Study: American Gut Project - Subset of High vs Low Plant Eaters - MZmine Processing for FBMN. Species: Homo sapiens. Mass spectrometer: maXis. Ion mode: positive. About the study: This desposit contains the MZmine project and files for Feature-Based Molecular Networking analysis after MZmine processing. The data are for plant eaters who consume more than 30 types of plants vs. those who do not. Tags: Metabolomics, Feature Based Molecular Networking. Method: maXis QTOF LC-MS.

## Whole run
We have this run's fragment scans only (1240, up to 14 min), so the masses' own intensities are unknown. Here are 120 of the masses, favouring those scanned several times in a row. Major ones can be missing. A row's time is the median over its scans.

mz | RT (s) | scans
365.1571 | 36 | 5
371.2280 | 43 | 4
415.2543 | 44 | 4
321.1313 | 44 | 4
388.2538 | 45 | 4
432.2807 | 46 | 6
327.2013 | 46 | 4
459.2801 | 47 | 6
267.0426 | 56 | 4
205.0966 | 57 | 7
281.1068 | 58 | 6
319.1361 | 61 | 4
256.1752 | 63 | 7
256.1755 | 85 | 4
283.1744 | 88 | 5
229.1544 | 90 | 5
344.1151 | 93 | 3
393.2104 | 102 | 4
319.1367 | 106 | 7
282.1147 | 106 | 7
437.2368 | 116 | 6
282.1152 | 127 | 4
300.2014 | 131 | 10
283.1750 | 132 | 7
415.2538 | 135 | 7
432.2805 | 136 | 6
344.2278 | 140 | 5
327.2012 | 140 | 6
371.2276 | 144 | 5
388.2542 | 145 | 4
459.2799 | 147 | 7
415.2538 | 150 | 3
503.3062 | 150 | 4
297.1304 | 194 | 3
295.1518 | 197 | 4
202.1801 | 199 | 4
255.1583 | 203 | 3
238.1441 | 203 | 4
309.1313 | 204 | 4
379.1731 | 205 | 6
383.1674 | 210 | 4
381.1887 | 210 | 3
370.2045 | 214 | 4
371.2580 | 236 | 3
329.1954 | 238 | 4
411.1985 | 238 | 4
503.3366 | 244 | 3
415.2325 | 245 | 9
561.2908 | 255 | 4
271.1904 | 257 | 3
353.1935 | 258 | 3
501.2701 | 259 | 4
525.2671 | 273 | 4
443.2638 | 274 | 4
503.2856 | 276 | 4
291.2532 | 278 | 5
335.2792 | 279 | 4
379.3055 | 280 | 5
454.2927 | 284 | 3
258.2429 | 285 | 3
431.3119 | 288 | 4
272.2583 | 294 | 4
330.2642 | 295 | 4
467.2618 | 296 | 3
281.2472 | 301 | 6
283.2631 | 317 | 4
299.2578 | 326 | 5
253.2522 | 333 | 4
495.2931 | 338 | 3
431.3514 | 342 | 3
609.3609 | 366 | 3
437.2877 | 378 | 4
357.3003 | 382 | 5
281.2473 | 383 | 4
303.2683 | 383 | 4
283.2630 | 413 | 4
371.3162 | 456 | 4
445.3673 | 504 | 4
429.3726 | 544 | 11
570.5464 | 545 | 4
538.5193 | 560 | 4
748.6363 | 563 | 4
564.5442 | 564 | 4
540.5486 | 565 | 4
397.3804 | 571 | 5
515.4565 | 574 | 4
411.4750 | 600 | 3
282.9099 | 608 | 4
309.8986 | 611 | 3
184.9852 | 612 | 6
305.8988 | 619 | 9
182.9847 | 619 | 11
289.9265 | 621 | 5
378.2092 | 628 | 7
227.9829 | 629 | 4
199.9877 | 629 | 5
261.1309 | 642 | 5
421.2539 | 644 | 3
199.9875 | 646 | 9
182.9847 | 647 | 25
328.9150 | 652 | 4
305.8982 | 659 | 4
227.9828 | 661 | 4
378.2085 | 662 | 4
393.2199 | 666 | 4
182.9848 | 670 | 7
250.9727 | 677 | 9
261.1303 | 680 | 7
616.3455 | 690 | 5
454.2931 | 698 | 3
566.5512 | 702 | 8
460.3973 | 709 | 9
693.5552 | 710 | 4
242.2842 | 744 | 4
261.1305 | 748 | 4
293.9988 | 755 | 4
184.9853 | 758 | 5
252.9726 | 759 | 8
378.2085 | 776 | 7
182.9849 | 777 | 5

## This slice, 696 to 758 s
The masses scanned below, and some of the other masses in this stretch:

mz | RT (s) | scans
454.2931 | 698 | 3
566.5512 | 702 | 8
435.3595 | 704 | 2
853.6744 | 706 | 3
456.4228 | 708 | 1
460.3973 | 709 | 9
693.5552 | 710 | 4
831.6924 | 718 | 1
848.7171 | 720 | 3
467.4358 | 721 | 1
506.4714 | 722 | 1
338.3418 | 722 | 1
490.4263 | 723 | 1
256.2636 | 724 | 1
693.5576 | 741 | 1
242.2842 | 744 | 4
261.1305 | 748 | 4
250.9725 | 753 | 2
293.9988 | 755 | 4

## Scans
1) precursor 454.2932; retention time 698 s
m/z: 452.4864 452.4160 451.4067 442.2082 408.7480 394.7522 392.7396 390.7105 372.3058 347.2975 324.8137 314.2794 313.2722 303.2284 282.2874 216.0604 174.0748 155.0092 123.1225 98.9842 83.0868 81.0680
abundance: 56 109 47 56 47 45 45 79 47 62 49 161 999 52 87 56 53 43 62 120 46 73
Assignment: Level 3: LPE 16:0 | C21H44NO7P | [M+H]+.
Annotated peaks:
- 98.9842: H4O4P+
- 155.0092: C3H8O5P+
- 174.0748: C7H12NO4+
- 313.2722: C19H37O3+ loss of C2H8NO4P

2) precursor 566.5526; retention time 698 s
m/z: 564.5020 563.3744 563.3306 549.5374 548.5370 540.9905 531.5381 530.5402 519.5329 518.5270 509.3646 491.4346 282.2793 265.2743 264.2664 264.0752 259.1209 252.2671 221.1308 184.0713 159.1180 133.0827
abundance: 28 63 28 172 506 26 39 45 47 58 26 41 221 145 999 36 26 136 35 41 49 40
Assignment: Likely formula C36H71NO3 ([M+H]+, ion C36H72NO3+). Class: Sphingolipids.
Annotated peaks:
- 252.2671: C17H34N+
- 264.2664: C18H34N+
- 518.5270: C35H68NO+ loss of CH4O2
- 548.5370: C36H70NO2+ loss of H2O

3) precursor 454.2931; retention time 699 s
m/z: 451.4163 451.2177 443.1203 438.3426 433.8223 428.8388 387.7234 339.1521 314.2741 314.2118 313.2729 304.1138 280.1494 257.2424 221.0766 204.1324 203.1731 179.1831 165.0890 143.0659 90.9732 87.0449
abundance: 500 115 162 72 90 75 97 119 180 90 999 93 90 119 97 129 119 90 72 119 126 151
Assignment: Level 3: LPE 16:0 | C21H44NO7P | [M+H]+.
Annotated peaks:
- 313.2729: C19H37O3+ loss of C2H8NO4P

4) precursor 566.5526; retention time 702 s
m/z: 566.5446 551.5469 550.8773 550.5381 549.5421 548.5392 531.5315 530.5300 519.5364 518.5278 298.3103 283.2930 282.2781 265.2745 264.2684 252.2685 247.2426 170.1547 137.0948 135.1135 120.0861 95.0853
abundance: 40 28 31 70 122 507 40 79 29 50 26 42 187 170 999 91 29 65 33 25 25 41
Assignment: Lipid: Cer 18:1;O2/18:0 (C36H71NO3, [M+H]+). Double-bond positions are not determined.
Annotated peaks:
- 95.0853: C7H11+
- 282.2781: C18H36NO+
- 518.5278: C35H68NO+ loss of CH4O2
- 566.5446: precursor

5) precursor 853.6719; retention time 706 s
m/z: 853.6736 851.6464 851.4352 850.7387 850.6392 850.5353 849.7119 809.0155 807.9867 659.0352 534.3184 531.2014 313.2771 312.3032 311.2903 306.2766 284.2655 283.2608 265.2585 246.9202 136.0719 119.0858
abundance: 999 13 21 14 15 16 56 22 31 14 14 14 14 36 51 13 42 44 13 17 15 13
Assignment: Ion formula C48H94NaO10+; adduct and structure open. Another ion of the same compound would help confirm this.

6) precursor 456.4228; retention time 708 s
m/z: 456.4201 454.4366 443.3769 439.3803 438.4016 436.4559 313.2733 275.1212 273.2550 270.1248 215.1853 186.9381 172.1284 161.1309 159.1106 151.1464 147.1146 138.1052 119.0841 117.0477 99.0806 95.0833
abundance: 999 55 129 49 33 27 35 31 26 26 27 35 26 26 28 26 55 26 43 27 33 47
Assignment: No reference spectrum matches. No confident formula.

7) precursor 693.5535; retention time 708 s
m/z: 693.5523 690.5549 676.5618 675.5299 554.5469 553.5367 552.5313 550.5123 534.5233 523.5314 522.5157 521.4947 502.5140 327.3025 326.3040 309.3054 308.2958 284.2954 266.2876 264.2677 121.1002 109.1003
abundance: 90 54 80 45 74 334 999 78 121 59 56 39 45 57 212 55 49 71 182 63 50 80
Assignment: Likely the lipid PE-Cer 35:0;O3 (C37H77N2O7P, [M+H]+).
Annotated peaks:
- 109.1003: C8H13+
- 121.1002: C9H13+
- 264.2677: C18H34N+
- 326.3040: C20H40NO2+
- 327.3025: C24H39+
- 552.5313: C35H70NO3+ loss of C2H8NO4P
- 554.5469: C35H72NO3+ loss of C2H6NO4P
- 693.5523: precursor

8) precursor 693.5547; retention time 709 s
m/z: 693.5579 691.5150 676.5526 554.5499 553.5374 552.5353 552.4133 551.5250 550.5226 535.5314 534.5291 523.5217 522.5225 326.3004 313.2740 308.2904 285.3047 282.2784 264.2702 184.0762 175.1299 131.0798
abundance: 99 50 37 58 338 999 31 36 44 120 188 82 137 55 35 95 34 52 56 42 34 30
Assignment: Likely the lipid PE-Cer 35:0;O3 (C37H77N2O7P, [M+H]+).
Annotated peaks:
- 282.2784: C18H36NO+
- 522.5225: C34H68NO2+ loss of C3H10NO5P
- 693.5579: precursor

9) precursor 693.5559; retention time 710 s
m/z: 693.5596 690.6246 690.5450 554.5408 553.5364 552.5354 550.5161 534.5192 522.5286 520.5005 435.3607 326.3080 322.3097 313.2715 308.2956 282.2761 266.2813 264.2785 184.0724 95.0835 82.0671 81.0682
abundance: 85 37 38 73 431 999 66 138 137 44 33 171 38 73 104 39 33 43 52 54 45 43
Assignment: Ion formula C37H78N2O7P+; adduct and structure open. Class: Organic phosphoric acids and derivatives.
Annotated peaks:
- 184.0724: C5H15NO4P+
- 313.2715: C19H37O3+
- 550.5161: C35H68NO3+

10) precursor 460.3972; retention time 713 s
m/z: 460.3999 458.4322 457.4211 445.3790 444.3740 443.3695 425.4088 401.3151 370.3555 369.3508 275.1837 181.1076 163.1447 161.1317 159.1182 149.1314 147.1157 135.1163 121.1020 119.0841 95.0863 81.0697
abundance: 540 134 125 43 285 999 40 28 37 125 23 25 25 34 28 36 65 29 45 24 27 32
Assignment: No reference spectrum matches. No confident formula. Precursor loses NH3 to 443.3695. Fragments with one fitting formula: 147.1157 C11H15+.

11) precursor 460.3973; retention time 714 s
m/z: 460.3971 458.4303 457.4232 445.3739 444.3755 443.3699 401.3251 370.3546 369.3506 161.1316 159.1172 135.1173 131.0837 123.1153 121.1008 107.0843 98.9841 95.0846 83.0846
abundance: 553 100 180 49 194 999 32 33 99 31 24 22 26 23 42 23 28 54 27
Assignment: Ion formula probably C30H54NS+. A better scan would help confirm this.

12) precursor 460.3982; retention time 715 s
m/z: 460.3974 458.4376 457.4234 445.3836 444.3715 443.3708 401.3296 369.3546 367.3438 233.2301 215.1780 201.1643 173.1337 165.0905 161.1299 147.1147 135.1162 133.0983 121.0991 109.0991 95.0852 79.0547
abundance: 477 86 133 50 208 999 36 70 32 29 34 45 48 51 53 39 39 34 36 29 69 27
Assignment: Ion formula probably C30H54NS+. A better scan would help confirm this.

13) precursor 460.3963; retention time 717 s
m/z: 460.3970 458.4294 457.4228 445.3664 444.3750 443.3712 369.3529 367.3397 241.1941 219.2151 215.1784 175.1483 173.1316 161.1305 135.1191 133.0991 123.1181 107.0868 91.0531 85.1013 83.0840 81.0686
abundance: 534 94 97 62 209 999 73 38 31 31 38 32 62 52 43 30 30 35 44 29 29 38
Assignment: Ion formula probably C30H54NS+. A better scan would help confirm this.

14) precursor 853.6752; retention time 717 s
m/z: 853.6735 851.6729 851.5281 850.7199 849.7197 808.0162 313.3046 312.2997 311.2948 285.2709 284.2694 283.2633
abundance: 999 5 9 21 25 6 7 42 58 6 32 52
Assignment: Ion formula probably C48H94NaO10+. Another ion of the same compound would help confirm this.

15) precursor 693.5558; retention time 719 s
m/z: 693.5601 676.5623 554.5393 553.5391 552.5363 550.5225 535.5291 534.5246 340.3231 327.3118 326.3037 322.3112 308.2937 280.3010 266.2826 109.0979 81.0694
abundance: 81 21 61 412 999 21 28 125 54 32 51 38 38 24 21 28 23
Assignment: [M+H]+ of PE-Cer 35:0;O3, C37H77N2O7P.
Annotated peaks:
- 326.3037: C20H40NO2+

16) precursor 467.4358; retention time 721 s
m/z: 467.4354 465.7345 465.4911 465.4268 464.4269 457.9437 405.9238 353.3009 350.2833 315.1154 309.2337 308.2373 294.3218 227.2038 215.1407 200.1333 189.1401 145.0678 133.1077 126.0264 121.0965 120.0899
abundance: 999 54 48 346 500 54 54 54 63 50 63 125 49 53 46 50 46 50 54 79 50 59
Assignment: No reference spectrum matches. No confident formula. Fragments with one fitting formula: 121.0965 C4H13N2O2+.

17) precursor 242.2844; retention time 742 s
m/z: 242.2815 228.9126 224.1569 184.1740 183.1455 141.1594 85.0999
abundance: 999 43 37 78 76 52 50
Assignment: Ion formula probably C16H36N+.

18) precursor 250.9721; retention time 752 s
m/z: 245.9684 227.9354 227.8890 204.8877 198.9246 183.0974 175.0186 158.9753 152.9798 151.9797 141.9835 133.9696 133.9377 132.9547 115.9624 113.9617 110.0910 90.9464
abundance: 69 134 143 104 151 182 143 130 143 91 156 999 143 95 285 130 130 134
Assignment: Likely inorganic or metal-containing ion.

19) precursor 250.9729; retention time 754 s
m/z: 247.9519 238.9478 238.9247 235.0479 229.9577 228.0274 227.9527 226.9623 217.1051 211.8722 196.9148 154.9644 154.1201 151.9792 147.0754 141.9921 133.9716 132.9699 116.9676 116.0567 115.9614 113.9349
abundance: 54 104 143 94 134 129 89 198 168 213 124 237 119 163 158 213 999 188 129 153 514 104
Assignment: Likely inorganic or metal-containing ion.

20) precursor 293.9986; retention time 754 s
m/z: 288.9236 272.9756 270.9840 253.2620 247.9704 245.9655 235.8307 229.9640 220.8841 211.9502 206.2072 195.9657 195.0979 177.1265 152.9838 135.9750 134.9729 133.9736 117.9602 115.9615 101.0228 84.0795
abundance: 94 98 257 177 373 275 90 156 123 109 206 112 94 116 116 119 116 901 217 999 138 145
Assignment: Likely inorganic or metal-containing ion.

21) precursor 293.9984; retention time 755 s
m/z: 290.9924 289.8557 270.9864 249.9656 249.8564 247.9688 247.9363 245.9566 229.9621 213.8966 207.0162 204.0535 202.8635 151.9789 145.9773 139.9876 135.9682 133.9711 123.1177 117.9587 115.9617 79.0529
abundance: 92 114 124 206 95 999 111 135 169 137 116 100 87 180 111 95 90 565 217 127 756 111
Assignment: Likely inorganic or metal-containing ion.

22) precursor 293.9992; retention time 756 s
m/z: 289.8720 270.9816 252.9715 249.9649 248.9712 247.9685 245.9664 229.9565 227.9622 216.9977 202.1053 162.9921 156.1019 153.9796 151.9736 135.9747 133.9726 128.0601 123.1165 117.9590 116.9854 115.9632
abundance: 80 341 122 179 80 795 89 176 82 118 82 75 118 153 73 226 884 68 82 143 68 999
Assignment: Likely inorganic or metal-containing ion.

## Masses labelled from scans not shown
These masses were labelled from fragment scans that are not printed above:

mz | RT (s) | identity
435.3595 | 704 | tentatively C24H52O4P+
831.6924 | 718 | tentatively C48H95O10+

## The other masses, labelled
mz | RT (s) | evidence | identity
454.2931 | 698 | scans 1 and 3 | LPE 16:0, C21H44NO7P [M+H]+
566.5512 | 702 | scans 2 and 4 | Cer 18:1;O2/18:0, C36H71NO3 [M+H]+
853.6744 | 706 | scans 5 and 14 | probably C48H94NaO10+
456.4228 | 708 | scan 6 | not assigned
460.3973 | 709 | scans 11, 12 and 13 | tentatively C30H54NS+
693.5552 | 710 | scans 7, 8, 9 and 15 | likely PE-Cer 35:0;O3, C37H77N2O7P [M+H]+
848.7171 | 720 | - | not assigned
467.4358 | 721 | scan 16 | not assigned
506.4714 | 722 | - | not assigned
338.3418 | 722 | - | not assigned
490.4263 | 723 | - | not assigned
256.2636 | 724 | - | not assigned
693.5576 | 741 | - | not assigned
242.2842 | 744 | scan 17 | tentatively C16H36N+
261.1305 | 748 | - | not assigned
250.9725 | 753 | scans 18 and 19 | probably an inorganic or metal-containing ion
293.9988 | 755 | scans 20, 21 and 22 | probably an inorganic or metal-containing ion